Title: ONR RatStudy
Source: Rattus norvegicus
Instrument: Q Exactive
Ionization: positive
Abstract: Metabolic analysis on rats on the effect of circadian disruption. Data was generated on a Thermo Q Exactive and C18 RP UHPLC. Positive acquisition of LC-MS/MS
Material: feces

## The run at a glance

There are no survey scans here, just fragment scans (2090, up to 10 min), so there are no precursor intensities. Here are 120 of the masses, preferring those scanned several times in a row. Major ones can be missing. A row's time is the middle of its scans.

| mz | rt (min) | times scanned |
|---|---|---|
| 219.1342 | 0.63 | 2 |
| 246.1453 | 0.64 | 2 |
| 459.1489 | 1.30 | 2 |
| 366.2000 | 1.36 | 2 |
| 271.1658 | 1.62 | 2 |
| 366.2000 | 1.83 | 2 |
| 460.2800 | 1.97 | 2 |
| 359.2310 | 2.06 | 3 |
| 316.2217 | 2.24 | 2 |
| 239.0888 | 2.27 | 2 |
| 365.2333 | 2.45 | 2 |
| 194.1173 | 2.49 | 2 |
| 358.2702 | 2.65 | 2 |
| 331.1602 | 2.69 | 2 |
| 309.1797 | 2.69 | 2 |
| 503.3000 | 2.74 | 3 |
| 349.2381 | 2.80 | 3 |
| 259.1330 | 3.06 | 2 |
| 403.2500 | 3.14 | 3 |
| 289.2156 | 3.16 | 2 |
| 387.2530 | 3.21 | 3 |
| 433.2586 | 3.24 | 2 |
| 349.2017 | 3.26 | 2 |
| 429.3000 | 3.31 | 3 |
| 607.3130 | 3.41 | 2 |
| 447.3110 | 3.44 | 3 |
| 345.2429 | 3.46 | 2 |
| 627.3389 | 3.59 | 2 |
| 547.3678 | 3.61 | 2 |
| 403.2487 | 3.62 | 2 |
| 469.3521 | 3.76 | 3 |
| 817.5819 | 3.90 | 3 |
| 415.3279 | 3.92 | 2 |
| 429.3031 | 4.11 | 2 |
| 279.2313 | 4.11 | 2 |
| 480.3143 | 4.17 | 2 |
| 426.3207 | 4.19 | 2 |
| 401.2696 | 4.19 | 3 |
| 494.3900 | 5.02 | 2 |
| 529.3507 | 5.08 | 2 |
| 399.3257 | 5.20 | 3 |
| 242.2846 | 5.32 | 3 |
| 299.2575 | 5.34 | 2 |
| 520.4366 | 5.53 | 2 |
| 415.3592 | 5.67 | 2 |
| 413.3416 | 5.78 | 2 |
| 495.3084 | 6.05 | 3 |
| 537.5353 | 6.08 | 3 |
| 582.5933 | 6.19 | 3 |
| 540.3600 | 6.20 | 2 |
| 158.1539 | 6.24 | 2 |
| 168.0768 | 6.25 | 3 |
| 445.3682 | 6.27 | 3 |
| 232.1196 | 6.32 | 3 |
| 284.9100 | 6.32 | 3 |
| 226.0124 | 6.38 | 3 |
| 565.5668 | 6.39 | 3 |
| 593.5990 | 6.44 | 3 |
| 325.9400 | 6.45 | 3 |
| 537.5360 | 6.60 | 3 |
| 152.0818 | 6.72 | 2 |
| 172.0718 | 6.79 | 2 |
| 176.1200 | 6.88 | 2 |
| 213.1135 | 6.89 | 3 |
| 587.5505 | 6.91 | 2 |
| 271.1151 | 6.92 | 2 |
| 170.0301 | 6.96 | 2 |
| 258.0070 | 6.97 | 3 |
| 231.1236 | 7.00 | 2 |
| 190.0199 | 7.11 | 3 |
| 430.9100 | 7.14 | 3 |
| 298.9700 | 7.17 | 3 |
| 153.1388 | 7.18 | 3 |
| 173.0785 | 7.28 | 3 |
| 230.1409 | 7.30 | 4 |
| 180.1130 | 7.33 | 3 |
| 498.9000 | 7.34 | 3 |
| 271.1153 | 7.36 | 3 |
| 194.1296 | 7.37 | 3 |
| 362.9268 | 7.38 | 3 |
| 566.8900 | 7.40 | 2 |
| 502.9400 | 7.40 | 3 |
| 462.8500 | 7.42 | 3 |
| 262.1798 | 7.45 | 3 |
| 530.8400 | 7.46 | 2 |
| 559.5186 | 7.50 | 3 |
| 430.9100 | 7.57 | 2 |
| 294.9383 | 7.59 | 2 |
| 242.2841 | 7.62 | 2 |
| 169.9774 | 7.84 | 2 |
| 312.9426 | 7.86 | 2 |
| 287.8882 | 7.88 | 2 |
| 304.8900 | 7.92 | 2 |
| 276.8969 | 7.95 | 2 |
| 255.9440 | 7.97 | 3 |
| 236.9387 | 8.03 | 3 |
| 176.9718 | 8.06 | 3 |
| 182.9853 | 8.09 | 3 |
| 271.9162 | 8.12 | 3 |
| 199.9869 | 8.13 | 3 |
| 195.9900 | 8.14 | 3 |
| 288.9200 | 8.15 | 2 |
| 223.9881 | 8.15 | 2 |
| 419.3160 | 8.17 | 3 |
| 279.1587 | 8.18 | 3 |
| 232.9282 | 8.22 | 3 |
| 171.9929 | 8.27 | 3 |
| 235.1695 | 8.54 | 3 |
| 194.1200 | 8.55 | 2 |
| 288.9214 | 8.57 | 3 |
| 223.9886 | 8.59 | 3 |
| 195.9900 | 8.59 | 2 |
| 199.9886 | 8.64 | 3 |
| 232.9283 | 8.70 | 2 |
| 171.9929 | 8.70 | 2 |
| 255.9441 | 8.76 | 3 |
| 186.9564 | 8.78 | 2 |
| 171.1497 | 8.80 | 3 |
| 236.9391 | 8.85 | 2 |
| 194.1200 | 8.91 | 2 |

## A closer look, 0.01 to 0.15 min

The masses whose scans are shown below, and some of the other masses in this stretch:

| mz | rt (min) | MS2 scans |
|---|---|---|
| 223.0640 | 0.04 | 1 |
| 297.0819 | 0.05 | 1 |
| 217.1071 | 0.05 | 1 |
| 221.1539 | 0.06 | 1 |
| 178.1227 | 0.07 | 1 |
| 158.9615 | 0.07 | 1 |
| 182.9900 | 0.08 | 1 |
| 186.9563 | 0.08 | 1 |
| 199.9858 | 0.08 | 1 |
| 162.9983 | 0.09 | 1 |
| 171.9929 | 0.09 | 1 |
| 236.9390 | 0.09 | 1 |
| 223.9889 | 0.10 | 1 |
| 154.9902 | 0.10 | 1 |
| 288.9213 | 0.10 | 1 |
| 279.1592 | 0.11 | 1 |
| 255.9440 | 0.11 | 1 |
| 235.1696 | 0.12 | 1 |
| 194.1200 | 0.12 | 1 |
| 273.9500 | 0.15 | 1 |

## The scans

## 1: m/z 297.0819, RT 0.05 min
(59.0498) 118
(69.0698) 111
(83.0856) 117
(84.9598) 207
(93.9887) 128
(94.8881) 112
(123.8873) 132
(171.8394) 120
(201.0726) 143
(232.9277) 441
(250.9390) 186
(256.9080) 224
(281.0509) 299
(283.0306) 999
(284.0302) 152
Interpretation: Likely metal adduct ion. This scan alone may not settle the call.

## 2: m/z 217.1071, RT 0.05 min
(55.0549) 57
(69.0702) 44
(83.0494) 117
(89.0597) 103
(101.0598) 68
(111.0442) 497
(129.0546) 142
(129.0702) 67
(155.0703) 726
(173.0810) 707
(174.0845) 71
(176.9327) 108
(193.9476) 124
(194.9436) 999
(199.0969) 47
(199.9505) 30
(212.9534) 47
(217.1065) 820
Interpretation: Best ion formula, uncertain: C10H17O5+. This scan alone may not settle the call.
Peaks:
- 217.1065 = C10H17O5+ precursor
- 199.0969 = C10H15O4+ (H2O lost)
- 173.0810 = C8H13O4+ (C2H4O lost)
- 155.0703 = C8H11O3+ (C2H6O2 lost)
- 129.0546 = C6H9O3+ (C4H8O2 lost)
- 111.0442 = C6H7O2+
- 101.0598 = C5H9O2+
- 89.0597 = C4H9O2+
- 83.0494 = C5H7O+
- 69.0702 = C5H9+
- 55.0549 = C4H7+

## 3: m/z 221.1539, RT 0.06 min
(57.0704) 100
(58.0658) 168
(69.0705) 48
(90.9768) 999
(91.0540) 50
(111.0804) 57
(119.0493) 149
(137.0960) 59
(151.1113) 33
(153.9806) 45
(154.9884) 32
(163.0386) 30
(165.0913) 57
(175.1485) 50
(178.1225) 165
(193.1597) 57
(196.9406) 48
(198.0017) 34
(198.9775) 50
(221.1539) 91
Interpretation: The ion is C14H21O2+. Some main peaks are unassigned, so the spectrum may be mixed.

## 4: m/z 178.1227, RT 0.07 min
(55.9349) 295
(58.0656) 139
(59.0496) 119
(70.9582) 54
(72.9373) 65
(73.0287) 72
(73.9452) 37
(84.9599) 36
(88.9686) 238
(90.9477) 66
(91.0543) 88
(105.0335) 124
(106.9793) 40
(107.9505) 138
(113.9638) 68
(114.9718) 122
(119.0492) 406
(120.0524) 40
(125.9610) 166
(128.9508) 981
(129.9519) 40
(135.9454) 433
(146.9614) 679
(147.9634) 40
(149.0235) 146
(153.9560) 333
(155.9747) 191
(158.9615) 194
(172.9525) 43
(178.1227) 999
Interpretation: The ion is C11H16NO+. Some main peaks are unassigned, so the spectrum may be mixed.

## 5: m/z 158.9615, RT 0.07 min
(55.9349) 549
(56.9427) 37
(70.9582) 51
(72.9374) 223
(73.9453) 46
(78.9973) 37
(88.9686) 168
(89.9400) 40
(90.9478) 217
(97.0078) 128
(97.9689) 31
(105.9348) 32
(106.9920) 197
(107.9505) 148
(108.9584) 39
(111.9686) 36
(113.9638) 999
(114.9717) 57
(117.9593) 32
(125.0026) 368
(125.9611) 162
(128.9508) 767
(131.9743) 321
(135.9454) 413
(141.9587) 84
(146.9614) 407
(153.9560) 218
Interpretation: Likely salt cluster ion.

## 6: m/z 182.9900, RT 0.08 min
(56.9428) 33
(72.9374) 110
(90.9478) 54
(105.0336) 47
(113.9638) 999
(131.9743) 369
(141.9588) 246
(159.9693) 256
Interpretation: Likely inorganic or metal-containing ion.

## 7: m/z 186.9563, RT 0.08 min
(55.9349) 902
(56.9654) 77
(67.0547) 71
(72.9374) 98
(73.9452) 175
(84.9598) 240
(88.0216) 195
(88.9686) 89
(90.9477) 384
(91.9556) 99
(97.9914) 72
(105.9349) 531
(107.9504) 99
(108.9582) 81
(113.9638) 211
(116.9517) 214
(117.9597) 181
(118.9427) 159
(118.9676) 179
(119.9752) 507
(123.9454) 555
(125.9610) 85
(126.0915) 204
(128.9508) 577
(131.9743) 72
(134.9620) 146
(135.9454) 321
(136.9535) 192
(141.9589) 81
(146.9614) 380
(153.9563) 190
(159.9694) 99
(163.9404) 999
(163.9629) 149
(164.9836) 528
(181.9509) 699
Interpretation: Likely inorganic or metal-containing ion.

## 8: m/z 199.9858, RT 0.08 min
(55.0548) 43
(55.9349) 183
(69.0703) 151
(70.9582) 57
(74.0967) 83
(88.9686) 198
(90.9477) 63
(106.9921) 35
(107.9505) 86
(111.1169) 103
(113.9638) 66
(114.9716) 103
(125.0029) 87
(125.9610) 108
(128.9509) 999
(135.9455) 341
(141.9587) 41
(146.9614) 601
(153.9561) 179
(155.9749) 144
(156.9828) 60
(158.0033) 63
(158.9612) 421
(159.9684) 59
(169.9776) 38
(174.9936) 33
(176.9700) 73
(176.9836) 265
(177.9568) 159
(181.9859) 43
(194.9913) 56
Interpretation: Likely inorganic or metal-containing ion.

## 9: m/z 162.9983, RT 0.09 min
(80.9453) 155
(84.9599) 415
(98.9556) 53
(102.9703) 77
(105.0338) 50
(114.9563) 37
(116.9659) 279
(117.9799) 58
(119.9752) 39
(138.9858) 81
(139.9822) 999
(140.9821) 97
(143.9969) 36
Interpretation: Likely inorganic or metal-containing ion.

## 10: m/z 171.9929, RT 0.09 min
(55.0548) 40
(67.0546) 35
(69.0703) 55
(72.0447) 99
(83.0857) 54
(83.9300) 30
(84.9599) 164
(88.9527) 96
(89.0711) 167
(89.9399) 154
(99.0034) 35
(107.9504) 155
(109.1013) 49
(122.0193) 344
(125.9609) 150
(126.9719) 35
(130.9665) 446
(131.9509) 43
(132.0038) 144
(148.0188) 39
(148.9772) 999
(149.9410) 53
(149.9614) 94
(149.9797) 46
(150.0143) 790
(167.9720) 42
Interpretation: Likely inorganic or metal-containing ion.

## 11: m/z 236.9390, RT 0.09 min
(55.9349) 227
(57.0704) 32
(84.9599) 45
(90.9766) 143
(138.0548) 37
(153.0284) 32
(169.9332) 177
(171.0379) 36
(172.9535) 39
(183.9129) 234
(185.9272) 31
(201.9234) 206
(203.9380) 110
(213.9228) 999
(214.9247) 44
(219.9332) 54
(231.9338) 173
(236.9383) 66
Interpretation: Likely inorganic or metal-containing ion.

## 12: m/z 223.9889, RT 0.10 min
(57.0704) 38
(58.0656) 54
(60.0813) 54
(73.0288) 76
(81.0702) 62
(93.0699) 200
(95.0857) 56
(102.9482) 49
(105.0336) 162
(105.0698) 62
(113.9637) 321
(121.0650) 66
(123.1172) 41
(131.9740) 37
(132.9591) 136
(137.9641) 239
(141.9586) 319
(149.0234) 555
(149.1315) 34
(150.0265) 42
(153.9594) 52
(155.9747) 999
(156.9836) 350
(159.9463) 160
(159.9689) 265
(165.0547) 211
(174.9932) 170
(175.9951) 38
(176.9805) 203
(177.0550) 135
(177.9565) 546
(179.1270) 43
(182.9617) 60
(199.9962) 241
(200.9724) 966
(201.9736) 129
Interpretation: Likely inorganic or metal-containing ion.

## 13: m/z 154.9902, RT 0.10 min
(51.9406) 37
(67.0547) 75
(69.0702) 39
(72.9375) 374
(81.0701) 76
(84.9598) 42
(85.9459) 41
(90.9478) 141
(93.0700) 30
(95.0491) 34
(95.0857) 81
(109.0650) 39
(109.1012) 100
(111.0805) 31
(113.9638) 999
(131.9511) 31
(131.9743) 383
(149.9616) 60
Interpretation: Likely inorganic or metal-containing ion.

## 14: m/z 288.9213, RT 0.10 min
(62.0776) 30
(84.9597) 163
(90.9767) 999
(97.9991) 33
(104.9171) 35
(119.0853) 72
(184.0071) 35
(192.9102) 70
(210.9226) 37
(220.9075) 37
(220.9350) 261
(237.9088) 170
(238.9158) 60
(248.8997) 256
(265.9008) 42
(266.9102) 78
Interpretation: Likely inorganic or metal-containing ion.

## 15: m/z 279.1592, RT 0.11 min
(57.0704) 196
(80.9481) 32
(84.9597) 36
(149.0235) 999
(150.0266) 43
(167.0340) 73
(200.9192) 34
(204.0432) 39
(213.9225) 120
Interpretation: C16H23O4+; most likely C16H22O4 as [M+H]+. No structure assigned. Likely class: Benzene and substituted derivatives.
Peaks:
- 167.0340 = C8H7O4+
- 149.0235 = C8H5O3+
- 57.0704 = C4H9+

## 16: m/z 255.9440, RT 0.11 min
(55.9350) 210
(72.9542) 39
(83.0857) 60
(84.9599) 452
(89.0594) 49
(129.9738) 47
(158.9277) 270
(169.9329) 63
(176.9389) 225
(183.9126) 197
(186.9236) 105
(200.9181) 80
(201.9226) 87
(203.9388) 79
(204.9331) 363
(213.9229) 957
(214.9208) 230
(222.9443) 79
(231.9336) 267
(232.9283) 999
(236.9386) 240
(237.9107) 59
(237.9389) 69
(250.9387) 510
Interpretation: Likely inorganic or metal-containing ion.

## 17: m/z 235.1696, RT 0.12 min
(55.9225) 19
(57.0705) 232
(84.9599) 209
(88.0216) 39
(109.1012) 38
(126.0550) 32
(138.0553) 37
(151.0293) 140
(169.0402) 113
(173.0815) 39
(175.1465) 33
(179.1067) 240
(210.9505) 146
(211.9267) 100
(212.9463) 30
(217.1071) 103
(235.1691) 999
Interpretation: Tentatively 3,5-Ditert-butyl-4-hydroxybenzaldehyde, CC(C)(C)c1cc(C=O)cc(C(C)(C)C)c1O (C15H22O2, [M+H]+).

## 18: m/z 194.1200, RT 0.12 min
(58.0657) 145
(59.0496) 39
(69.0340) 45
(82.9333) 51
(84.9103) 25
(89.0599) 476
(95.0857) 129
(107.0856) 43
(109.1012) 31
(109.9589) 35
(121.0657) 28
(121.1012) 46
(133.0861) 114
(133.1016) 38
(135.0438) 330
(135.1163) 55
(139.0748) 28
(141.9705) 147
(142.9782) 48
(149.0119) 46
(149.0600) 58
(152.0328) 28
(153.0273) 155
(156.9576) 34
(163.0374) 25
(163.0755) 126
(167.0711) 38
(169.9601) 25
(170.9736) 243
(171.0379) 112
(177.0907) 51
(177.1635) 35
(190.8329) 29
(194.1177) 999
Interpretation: C11H16NO2+; most likely C11H15NO2 as [M+H]+. No structure assigned.
Peaks:
- 194.1177 = C11H16NO2+ precursor
- 177.0907 = C11H13O2+ (NH3 lost)
- 163.0755 = C10H11O2+ (CH5N lost)
- 149.0600 = C9H9O2+ (C2H7N lost)
- 139.0748 = C8H11O2+ (C3H5N lost)
- 135.1163 = C10H15+ (CHNO2 lost)
- 135.0438 = C8H7O2+ (C3H9N lost)
- 133.1016 = C10H13+ (CH3NO2 lost)
- 121.1012 = C9H13+ (C2H3NO2 lost)
- 121.0657 = C8H9O+ (C3H7NO lost)
- 109.1012 = C8H13+ (C3H3NO2 lost)
- 107.0856 = C8H11+ (C3H5NO2 lost)
- 95.0857 = C7H11+ (C4H5NO2 lost)
- 69.0340 = C4H5O+
- 59.0496 = C3H7O+
- 58.0657 = C3H8N+

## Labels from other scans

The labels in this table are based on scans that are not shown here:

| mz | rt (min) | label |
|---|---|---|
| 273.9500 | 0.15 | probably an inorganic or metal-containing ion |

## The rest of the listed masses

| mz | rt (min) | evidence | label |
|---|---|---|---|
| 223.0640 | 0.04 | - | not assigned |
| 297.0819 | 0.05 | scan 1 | probably a metal adduct ion |
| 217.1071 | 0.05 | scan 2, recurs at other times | tentatively C10H17O5+ (perhaps background, or a peak's tail) |
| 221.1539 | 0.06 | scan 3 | probably C14H21O2+ (the spectrum may be mixed) |
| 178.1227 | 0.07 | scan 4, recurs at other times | probably C11H16NO+ (the spectrum may be mixed) (perhaps background, or a peak's tail) |
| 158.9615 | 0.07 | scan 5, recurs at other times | probably a salt cluster ion (perhaps background, or a peak's tail) |
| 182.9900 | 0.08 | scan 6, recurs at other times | probably an inorganic or metal-containing ion (perhaps background, or a peak's tail) |
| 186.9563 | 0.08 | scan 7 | probably an inorganic or metal-containing ion |
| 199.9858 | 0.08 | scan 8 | probably an inorganic or metal-containing ion |
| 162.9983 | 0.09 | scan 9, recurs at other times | probably an inorganic or metal-containing ion (perhaps background, or a peak's tail) |
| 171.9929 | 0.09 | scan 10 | probably an inorganic or metal-containing ion |
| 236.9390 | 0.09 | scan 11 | probably an inorganic or metal-containing ion |
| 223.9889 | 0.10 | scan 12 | probably an inorganic or metal-containing ion |
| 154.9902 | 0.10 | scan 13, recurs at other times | probably an inorganic or metal-containing ion (perhaps background, or a peak's tail) |
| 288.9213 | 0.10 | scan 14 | probably an inorganic or metal-containing ion |
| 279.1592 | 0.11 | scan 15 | probably C16H22O4 [M+H]+ |
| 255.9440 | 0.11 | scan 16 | probably an inorganic or metal-containing ion |
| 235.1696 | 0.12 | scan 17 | tentatively 3,5-Ditert-butyl-4-hydroxybenzaldehyde, C15H22O2 [M+H]+, usually a lab contaminant |
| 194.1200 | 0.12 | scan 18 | probably C11H15NO2 [M+H]+ |